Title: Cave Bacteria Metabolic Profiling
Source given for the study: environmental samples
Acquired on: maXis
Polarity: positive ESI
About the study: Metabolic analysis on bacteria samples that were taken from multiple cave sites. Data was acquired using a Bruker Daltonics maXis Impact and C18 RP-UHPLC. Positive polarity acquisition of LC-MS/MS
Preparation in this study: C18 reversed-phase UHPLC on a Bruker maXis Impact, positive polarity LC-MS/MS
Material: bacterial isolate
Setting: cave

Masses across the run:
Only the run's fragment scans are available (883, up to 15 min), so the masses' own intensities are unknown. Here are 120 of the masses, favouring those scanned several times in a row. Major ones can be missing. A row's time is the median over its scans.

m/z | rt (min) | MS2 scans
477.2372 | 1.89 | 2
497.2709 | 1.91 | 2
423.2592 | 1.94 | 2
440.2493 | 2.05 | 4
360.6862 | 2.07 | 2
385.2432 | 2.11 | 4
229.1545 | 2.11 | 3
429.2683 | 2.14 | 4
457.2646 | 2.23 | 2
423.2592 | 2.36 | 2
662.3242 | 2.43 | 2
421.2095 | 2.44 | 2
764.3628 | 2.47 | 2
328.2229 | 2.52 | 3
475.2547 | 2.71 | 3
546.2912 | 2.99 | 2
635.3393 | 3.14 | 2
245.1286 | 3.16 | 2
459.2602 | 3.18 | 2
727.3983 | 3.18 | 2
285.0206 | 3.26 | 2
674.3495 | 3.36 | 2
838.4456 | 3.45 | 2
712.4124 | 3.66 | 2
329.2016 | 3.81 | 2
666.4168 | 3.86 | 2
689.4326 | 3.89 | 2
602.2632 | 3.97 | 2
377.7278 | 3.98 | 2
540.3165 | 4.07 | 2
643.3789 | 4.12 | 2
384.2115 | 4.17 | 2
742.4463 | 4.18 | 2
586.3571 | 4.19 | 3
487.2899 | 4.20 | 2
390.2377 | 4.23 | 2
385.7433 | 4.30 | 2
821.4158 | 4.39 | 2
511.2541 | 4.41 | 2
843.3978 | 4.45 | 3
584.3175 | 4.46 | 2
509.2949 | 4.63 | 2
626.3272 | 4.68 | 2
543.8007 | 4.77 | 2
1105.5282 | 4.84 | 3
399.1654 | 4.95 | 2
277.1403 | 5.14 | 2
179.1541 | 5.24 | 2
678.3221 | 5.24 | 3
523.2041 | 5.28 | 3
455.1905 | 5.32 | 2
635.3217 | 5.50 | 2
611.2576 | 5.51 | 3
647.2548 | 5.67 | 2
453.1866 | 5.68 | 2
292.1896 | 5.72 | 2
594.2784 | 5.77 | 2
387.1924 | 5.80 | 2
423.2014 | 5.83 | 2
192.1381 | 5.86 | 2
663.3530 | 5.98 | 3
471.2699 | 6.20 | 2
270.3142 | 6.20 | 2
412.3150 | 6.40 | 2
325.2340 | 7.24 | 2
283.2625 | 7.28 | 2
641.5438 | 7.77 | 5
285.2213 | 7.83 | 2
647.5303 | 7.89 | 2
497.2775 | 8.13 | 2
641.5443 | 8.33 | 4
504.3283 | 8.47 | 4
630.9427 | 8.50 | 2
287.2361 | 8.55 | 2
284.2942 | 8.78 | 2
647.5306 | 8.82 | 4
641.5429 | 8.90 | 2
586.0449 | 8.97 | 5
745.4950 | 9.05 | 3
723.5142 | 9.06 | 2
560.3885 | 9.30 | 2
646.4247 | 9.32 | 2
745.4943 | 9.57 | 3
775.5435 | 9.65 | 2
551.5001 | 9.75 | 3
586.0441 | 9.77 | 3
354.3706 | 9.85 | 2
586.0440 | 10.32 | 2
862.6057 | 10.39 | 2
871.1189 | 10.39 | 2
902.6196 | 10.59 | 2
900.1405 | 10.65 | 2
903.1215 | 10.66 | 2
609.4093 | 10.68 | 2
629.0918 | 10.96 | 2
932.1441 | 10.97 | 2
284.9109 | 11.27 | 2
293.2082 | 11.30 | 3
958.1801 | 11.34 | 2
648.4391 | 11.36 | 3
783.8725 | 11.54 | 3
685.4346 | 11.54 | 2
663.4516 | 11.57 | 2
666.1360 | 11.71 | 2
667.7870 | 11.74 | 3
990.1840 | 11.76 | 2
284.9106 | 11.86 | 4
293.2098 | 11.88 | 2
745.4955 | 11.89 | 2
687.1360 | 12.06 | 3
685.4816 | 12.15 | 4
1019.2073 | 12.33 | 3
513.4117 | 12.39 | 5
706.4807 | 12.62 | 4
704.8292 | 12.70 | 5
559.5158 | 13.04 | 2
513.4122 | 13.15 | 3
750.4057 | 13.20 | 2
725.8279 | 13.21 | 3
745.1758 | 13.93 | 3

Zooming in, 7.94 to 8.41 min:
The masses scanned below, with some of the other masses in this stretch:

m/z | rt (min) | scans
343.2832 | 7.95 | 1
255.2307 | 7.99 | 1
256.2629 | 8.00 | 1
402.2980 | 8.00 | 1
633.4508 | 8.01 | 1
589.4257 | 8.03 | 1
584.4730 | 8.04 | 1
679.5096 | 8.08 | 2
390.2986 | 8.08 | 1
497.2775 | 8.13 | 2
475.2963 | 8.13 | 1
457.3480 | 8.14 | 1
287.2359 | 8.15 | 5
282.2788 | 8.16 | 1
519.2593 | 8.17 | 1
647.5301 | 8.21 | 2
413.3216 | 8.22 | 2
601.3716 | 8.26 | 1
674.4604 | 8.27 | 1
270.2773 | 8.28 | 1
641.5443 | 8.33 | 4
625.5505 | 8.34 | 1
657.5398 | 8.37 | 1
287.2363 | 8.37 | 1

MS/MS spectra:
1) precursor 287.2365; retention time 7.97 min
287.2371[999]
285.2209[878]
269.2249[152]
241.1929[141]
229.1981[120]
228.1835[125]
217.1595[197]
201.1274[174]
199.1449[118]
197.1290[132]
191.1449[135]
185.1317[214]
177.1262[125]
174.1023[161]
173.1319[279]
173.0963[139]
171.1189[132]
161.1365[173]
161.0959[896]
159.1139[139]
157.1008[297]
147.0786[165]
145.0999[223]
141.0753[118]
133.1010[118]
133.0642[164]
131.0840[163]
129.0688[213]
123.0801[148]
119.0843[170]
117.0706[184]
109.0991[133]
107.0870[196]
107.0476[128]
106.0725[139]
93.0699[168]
Likely formula C20H30O ([M+H]+, ion C20H31O+).
Assigned peaks: 93.0699 C7H9+; 107.0476 C7H7O+; 107.0870 C8H11+; 117.0706 C9H9+; 119.0843 C9H11+; 123.0801 C8H11O+; 129.0688 C10H9+; 131.0840 C10H11+; 133.0642 C9H9O+; 133.1010 C10H13+; 145.0999 C11H13+; 157.1008 C12H13+; 161.0959 C11H13O+; 171.1189 C13H15+; 173.0963 C12H13O+; 173.1319 C13H17+; 177.1262 C12H17O+; 185.1317 C14H17+; 191.1449 C13H19O+ (loss of C7H12); 201.1274 C14H17O+ (loss of C6H14); 217.1595 C15H21O+ (loss of C5H10); 241.1929 C18H25+ (loss of C2H6O); 269.2249 C20H29+ (loss of H2O); 287.2371 C20H31O+ precursor
Possible structures for C20H30O [M+H]+ (probability): 0.16 Ferruginol, CC(C)c1cc2c(cc1O)C1(C)CCCC(C)(C)C1CC2; 0.05 C=C1C(=O)C23CCC4C(C)(C)CCCC4(C)C2CCC1C3; 0.03 CC(C)c1ccc2c(c1O)CCC1C(C)(C)CCCC21C; 0.03 CCC1C2C=CC3=CC(=O)CCC3C2CCC1(C)C(C)C; 0.03 CC(=O)C1=CCC2C1CC(C)=CC1C(C(C)C)CCC12C; 0.70 something else

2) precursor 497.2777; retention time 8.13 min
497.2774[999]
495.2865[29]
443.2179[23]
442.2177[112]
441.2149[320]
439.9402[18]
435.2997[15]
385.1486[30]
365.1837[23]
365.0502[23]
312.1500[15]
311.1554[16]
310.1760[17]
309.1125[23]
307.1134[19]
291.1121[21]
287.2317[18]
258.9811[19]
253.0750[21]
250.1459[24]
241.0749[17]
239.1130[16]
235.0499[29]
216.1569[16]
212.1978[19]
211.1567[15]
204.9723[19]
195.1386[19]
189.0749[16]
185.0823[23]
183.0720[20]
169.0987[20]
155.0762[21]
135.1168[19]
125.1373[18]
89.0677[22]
Tentatively bis(2,4-ditert-butylphenyl) hydrogen phosphate, CC(C)(C)c1ccc(OP(=O)(O)Oc2ccc(C(C)(C)C)cc2C(C)(C)C)c(C(C)(C)C)c1 (C28H43O4P, [M+Na]+). Likely class: Organic phosphoric acids and derivatives. Another ion of the same compound would help confirm this.
Assigned peaks: 135.1168 C10H15+; 287.2317 C18H32NaO+; 441.2149 C24H35NaO4P+ (loss of C4H8); 497.2774 C28H43NaO4P+ precursor

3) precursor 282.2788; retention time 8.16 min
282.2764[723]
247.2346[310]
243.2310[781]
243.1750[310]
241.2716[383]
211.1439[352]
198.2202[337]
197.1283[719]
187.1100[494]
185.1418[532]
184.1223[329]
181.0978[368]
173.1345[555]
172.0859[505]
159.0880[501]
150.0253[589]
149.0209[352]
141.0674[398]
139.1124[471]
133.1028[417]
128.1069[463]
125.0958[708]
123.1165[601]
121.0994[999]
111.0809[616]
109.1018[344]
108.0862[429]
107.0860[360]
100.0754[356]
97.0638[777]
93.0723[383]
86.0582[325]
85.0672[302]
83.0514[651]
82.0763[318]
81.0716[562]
Best ion formula, uncertain: C18H36NO+. This scan alone may not settle the call. Some main peaks are unassigned, so the spectrum may be mixed.

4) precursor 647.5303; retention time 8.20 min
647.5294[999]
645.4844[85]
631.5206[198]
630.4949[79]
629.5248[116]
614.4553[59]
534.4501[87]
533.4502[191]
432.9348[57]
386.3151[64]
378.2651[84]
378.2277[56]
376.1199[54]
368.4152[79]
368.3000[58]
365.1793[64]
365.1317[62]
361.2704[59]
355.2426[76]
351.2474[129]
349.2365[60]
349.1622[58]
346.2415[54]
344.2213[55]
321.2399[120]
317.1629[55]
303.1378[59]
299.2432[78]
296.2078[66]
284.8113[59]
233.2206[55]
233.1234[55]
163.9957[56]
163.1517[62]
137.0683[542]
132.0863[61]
Best ion formula, uncertain: C37H72N2NaO5+. Another ion of the same compound would help confirm this.
Assigned peaks: 137.0683 C5H10N2NaO+; 233.1234 C11H18N2NaO2+; 233.2206 C12H29N2O2+; 299.2432 C18H32N2Na+; 378.2277 C19H33NNaO5+; 378.2651 C20H37NNaO4+; 629.5248 C37H70N2NaO4+ (loss of H2O); 647.5294 C37H72N2NaO5+ precursor

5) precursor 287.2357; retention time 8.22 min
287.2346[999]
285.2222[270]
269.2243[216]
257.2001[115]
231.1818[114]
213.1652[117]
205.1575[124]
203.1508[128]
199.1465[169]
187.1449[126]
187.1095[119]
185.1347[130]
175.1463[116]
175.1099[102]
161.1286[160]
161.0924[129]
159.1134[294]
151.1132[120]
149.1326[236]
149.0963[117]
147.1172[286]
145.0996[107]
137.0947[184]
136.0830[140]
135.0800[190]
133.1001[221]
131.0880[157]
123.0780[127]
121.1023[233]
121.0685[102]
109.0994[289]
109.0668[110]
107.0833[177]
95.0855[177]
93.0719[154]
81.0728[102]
Ion formula C20H31O+; adduct and structure open.
Assigned peaks: 95.0855 C7H11+; 109.0668 C7H9O+; 109.0994 C8H13+; 121.1023 C9H13+; 133.1001 C10H13+; 135.0800 C9H11O+; 137.0947 C9H13O+; 145.0996 C11H13+; 147.1172 C11H15+; 149.0963 C10H13O+; 149.1326 C11H17+; 151.1132 C10H15O+; 175.1099 C12H15O+; 175.1463 C13H19+; 185.1347 C14H17+; 199.1465 C15H19+ (loss of C5H12O); 205.1575 C14H21O+ (loss of C6H10); 213.1652 C16H21+ (loss of C4H10O); 269.2243 C20H29+ (loss of H2O); 287.2346 C20H31O+ precursor

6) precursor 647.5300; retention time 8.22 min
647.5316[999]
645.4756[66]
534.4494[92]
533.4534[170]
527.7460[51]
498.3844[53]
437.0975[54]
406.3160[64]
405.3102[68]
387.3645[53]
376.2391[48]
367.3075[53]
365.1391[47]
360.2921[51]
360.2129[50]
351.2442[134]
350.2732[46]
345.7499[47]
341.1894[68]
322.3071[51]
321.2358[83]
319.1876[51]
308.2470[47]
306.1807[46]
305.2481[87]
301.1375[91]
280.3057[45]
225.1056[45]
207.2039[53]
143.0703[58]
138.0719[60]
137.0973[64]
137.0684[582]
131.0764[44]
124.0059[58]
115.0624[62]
[M+Na]+ of C37H72N2O5; a weak lead is 5-amino-2-(9-undecanoyloxyhenicosanoylamino)pentanoic acid, CCCCCCCCCCCCC(CCCCCCCC(=O)NC(CCCN)C(=O)O)OC(=O)CCCCCCCCCC or something close to it. Another ion of the same compound would help confirm this.
Assigned peaks: 137.0684 C5H10N2NaO+; 137.0973 C9H13O+; 143.0703 C7H11O3+; 405.3102 C22H42N2NaO3+; 647.5316 C37H72N2NaO5+ precursor

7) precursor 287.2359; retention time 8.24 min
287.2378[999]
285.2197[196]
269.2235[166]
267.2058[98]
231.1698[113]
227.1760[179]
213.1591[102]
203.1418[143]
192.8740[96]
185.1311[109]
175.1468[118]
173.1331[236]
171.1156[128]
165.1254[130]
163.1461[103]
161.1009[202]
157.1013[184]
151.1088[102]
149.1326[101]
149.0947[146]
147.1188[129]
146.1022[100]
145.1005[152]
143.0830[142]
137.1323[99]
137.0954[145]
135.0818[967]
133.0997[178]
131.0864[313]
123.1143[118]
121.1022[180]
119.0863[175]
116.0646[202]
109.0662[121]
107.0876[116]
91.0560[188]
Ion formula C20H31O+; adduct and structure open.
Assigned peaks: 91.0560 C7H7+; 109.0662 C7H9O+; 119.0863 C9H11+; 121.1022 C9H13+; 131.0864 C10H11+; 133.0997 C10H13+; 135.0818 C9H11O+; 137.0954 C9H13O+; 137.1323 C10H17+; 145.1005 C11H13+; 147.1188 C11H15+; 149.0947 C10H13O+; 149.1326 C11H17+; 157.1013 C12H13+; 171.1156 C13H15+; 173.1331 C13H17+; 175.1468 C13H19+; 185.1311 C14H17+; 203.1418 C14H19O+ (loss of C6H12); 269.2235 C20H29+ (loss of H2O); 287.2378 C20H31O+ precursor

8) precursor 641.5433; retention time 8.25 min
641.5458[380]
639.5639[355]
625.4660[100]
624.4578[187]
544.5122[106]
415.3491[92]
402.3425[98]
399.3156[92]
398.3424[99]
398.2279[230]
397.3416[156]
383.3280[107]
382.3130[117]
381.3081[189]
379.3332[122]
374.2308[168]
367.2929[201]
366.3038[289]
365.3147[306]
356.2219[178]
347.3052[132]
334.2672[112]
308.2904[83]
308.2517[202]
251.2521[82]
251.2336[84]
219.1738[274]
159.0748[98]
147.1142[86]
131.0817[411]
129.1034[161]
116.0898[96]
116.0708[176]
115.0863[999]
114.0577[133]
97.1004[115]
Likely formula C37H72N2O6 ([M+H]+, ion C37H73N2O6+). This scan alone may not settle the call.
Assigned peaks: 97.1004 C7H13+; 115.0863 C5H11N2O+; 116.0708 C5H10NO2+; 129.1034 C6H13N2O+; 131.0817 C5H11N2O2+; 147.1142 C6H15N2O2+; 159.0748 C6H11N2O3+; 219.1738 C15H23O+; 347.3052 C22H39N2O+; 365.3147 C22H41N2O2+; 366.3038 C22H40NO3+; 367.2929 C21H39N2O3+; 379.3332 C23H43N2O2+; 381.3081 C22H41N2O3+; 383.3280 C22H43N2O3+; 397.3416 C23H45N2O3+; 399.3156 C23H43O5+; 415.3491 C23H47N2O4+; 544.5122 C36H66NO2+; 641.5458 C37H73N2O6+ precursor
Possible structures for C37H72N2O6 [M+H]+ (probability): 0.08 CC(C)CCCCCCCCCCCC(CC(=O)NC(CCCN)C(=O)O)OC(=O)CC(O)CCCCCCCCCC(C)C (in silico); 0.03 CC(C)CCCCCCCCCCCC(O)CC(=O)NC(CCCN)C(=O)OC(CCCCCCCCCC(C)C)CC(=O)O (in silico); 0.89 something else

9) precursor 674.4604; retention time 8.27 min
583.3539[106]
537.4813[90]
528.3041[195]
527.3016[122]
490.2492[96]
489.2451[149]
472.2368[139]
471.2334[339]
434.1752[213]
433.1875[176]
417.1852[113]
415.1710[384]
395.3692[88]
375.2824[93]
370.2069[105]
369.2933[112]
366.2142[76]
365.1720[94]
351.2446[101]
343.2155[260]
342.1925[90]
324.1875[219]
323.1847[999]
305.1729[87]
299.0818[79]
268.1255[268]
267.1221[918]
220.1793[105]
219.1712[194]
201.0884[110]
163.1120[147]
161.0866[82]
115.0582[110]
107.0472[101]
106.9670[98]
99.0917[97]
Best ion formula, uncertain: C39H64NO8+. This scan alone may not settle the call.
Assigned peaks: 163.1120 C11H15O+; 267.1221 C14H19O5+; 305.1729 C18H25O4+; 323.1847 C18H27O5+; 342.1925 C17H28NO6+; 365.1720 C23H25O4+; 366.2142 C16H32NO8+; 395.3692 C29H47+; 433.1875 C23H29O8+; 489.2451 C27H37O8+; 490.2492 C26H36NO8+

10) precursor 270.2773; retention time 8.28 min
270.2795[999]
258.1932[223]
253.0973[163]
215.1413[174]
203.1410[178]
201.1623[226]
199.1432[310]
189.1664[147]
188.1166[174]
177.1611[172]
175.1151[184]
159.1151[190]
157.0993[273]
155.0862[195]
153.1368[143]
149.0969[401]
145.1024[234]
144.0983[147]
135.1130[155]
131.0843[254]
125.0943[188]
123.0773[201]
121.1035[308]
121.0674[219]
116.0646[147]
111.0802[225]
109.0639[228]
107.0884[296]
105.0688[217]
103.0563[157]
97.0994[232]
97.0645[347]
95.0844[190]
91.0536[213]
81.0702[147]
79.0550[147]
Ion formula C17H36NO+; adduct and structure open. This scan alone may not settle the call. Some main peaks are unassigned, so the spectrum may be mixed.

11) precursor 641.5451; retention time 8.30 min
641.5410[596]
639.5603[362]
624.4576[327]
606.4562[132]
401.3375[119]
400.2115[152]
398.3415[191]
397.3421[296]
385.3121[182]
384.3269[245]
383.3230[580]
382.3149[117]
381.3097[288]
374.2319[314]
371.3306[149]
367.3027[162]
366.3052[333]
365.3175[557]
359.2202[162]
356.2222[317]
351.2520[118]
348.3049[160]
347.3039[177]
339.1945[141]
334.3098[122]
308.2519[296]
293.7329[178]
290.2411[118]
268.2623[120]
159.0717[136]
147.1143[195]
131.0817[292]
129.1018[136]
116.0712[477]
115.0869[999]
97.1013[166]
Likely formula C37H72N2O6 ([M+H]+, ion C37H73N2O6+).
Assigned peaks: 97.1013 C7H13+; 115.0869 C5H11N2O+; 116.0712 C5H10NO2+; 129.1018 C6H13N2O+; 131.0817 C5H11N2O2+; 147.1143 C6H15N2O2+; 268.2623 C17H34NO+; 334.3098 C22H40NO+; 347.3039 C22H39N2O+; 359.2202 C17H31N2O6+; 365.3175 C22H41N2O2+; 371.3306 C21H43N2O3+; 381.3097 C22H41N2O3+; 383.3230 C22H43N2O3+; 397.3421 C23H45N2O3+; 401.3375 C22H45N2O4+; 641.5410 C37H73N2O6+ precursor
Possible structures for C37H72N2O6 [M+H]+ (probability): 0.10 CC(C)CCCCCCCCCCCC(CC(=O)NC(CCCN)C(=O)O)OC(=O)CC(O)CCCCCCCCCC(C)C (in silico); 0.04 CC(C)CCCCCCCCCCCC(O)CC(=O)NC(CCCN)C(=O)OC(CCCCCCCCCC(C)C)CC(=O)O (in silico); 0.86 something else

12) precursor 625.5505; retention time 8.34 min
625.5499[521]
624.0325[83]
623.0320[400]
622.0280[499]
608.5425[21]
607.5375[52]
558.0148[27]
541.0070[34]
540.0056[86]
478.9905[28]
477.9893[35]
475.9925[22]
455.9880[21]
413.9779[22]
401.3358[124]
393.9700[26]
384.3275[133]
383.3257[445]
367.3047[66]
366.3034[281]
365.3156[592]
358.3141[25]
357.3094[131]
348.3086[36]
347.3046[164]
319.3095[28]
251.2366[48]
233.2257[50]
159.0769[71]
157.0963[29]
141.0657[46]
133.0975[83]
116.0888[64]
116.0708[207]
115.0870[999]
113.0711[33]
Likely formula C37H72N2O5 ([M+H]+, ion C37H73N2O5+). Likely class: Carboxylic acids and derivatives.
Assigned peaks: 115.0870 C5H11N2O+; 116.0708 C5H10NO2+; 133.0975 C5H13N2O2+; 141.0657 C6H9N2O2+; 159.0769 C6H11N2O3+; 233.2257 C17H29+; 251.2366 C17H31O+; 357.3094 C20H41N2O3+; 365.3156 C22H41N2O2+; 366.3034 C22H40NO3+; 383.3257 C22H43N2O3+; 401.3358 C22H45N2O4+; 607.5375 C37H71N2O4+ (loss of H2O); 625.5499 C37H73N2O5+ precursor
Possible structures for C37H72N2O5 [M+H]+ (probability): 0.15 Ornithine-containing lipid, CC(C)CCCCCCCCCCCC(=O)OC(CCCCCCCCCCCC(C)C)CC(=O)NC(CCCN)C(=O)O; 0.03 CCCCCCCCCCCCCCC(CC(=O)NC(CCCN)C(=O)O)OC(=O)CCCCCCCCCCCC(C)C (in silico); 0.82 something else

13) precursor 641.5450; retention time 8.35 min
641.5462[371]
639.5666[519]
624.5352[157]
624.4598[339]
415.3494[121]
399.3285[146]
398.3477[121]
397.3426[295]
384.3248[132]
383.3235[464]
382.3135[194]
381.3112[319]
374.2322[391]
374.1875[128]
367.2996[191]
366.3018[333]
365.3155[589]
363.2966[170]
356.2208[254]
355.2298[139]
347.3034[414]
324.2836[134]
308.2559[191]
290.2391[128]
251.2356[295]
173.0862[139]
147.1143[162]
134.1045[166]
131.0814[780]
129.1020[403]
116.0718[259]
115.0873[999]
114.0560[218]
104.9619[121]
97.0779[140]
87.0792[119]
Likely formula C37H72N2O6 ([M+H]+, ion C37H73N2O6+).
Assigned peaks: 87.0792 C5H11O+; 97.0779 C5H9N2+; 114.0560 C5H8NO2+; 115.0873 C5H11N2O+; 116.0718 C5H10NO2+; 129.1020 C6H13N2O+; 131.0814 C5H11N2O2+; 147.1143 C6H15N2O2+; 251.2356 C17H31O+; 308.2559 C19H34NO2+; 365.3155 C22H41N2O2+; 366.3018 C22H40NO3+; 367.2996 C21H39N2O3+; 381.3112 C22H41N2O3+; 383.3235 C22H43N2O3+; 397.3426 C23H45N2O3+; 415.3494 C23H47N2O4+; 641.5462 C37H73N2O6+ precursor
Possible structures for C37H72N2O6 [M+H]+ (probability): 0.10 CC(C)CCCCCCCCCCCC(CC(=O)NC(CCCN)C(=O)O)OC(=O)CC(O)CCCCCCCCCC(C)C (in silico); 0.04 CC(C)CCCCCCCCCCCC(O)CC(=O)NC(CCCN)C(=O)OC(CCCCCCCCCC(C)C)CC(=O)O (in silico); 0.86 something else

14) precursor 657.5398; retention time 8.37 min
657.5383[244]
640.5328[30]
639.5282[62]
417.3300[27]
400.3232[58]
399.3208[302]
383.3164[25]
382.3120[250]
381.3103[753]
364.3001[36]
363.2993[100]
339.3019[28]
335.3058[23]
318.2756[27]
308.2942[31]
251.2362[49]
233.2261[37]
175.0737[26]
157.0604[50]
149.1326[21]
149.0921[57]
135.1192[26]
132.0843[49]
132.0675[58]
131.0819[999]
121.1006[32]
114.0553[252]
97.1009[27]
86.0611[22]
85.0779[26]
Likely formula C37H72N2O7 ([M+H]+, ion C37H73N2O7+).
Assigned peaks: 114.0553 C5H8NO2+; 131.0819 C5H11N2O2+; 149.0921 C5H13N2O3+; 157.0604 C6H9N2O3+; 251.2362 C17H31O+; 381.3103 C22H41N2O3+; 399.3208 C22H43N2O4+; 639.5282 C37H71N2O6+ (loss of H2O); 657.5383 C37H73N2O7+ precursor

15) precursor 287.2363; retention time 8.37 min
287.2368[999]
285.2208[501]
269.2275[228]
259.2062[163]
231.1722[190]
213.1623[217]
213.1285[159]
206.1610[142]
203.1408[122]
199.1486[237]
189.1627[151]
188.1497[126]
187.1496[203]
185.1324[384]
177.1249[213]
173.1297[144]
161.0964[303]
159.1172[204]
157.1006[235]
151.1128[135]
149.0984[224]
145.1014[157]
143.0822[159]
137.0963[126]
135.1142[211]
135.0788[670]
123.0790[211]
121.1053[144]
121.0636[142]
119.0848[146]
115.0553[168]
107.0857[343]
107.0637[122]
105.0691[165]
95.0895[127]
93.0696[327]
Likely formula C20H30O ([M+H]+, ion C20H31O+).
Assigned peaks: 93.0696 C7H9+; 105.0691 C8H9+; 107.0857 C8H11+; 115.0553 C9H7+; 119.0848 C9H11+; 121.0636 C8H9O+; 123.0790 C8H11O+; 135.0788 C9H11O+; 137.0963 C9H13O+; 145.1014 C11H13+; 151.1128 C10H15O+; 157.1006 C12H13+; 159.1172 C12H15+; 161.0964 C11H13O+; 185.1324 C14H17+; 187.1496 C14H19+; 189.1627 C14H21+ (loss of C6H10O); 199.1486 C15H19+ (loss of C5H12O); 203.1408 C14H19O+ (loss of C6H12); 213.1623 C16H21+ (loss of C4H10O); 231.1722 C16H23O+ (loss of C4H8); 259.2062 C18H27O+ (loss of C2H4); 269.2275 C20H29+ (loss of H2O); 287.2368 C20H31O+ precursor

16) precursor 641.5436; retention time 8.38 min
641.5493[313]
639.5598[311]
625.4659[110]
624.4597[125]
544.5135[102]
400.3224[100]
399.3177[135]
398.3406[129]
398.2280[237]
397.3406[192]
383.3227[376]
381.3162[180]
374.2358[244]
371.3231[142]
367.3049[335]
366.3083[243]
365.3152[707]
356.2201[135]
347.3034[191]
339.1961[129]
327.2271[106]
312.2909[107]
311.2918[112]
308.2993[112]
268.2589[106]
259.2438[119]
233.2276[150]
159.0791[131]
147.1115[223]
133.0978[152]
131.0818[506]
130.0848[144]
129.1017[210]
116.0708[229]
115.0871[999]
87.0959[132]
Likely formula C37H72N2O6 ([M+H]+, ion C37H73N2O6+).
Assigned peaks: 115.0871 C5H11N2O+; 116.0708 C5H10NO2+; 129.1017 C6H13N2O+; 130.0848 C6H12NO2+; 131.0818 C5H11N2O2+; 133.0978 C5H13N2O2+; 147.1115 C6H15N2O2+; 159.0791 C11H11O+; 233.2276 C17H29+; 259.2438 C19H31+; 311.2918 C20H39O2+; 312.2909 C19H38NO2+; 327.2271 C17H31N2O4+; 365.3152 C22H41N2O2+; 371.3231 C21H43N2O3+; 383.3227 C22H43N2O3+; 397.3406 C23H45N2O3+; 399.3177 C22H43N2O4+; 544.5135 C36H66NO2+; 641.5493 C37H73N2O6+ precursor
Possible structures for C37H72N2O6 [M+H]+ (probability): 0.10 CC(C)CCCCCCCCCCCC(CC(=O)NC(CCCN)C(=O)O)OC(=O)CC(O)CCCCCCCCCC(C)C (in silico); 0.04 CC(C)CCCCCCCCCCCC(O)CC(=O)NC(CCCN)C(=O)OC(CCCCCCCCCC(C)C)CC(=O)O (in silico); 0.86 something else

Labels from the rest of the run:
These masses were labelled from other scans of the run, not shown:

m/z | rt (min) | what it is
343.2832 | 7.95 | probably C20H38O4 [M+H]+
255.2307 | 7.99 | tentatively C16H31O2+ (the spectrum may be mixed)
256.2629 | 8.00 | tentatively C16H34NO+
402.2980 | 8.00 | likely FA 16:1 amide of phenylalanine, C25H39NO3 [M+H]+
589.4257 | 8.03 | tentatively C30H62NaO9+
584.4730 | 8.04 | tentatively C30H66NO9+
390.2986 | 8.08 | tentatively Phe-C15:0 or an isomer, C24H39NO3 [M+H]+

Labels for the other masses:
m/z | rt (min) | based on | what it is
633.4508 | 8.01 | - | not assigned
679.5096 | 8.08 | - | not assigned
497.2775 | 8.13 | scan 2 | tentatively bis(2,4-ditert-butylphenyl) hydrogen phosphate, C28H43O4P [M+Na]+, usually a lab contaminant
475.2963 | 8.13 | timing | probably [M+H]+ of the molecule that gives 497.2775 (C28H43O4P), usually a lab contaminant
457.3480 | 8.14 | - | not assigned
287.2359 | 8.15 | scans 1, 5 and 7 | probably C20H30O [M+H]+
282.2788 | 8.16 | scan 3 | tentatively C18H36NO+ (the spectrum may be mixed)
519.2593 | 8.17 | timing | probably [M+2Na-H]+ of the molecule that gives 497.2775 (C28H43O4P), usually a lab contaminant
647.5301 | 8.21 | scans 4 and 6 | tentatively 5-amino-2-(9-undecanoyloxyhenicosanoylamino)pentanoic acid or an isomer, C37H72N2O5 [M+Na]+
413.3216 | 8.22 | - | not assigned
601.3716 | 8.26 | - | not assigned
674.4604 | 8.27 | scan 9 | tentatively C39H64NO8+
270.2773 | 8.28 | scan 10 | probably C17H36NO+ (the spectrum may be mixed)
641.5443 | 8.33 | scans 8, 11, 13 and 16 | probably C37H72N2O6 [M+H]+
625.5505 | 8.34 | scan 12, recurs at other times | probably C37H72N2O5 [M+H]+ (perhaps background, or a peak's tail)
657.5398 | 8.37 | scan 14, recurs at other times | probably C37H72N2O7 [M+H]+ (perhaps background, or a peak's tail)
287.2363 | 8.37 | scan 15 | probably C20H30O [M+H]+

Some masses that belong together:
- At 8.13 min, 3 masses probably come from one molecule, tentatively bis(2,4-ditert-butylphenyl) hydrogen phosphate (C28H43O4P), usually a lab contaminant: 497.2775 [M+Na]+, 475.2963 [M+H]+ and 519.2593 [M+2Na-H]+.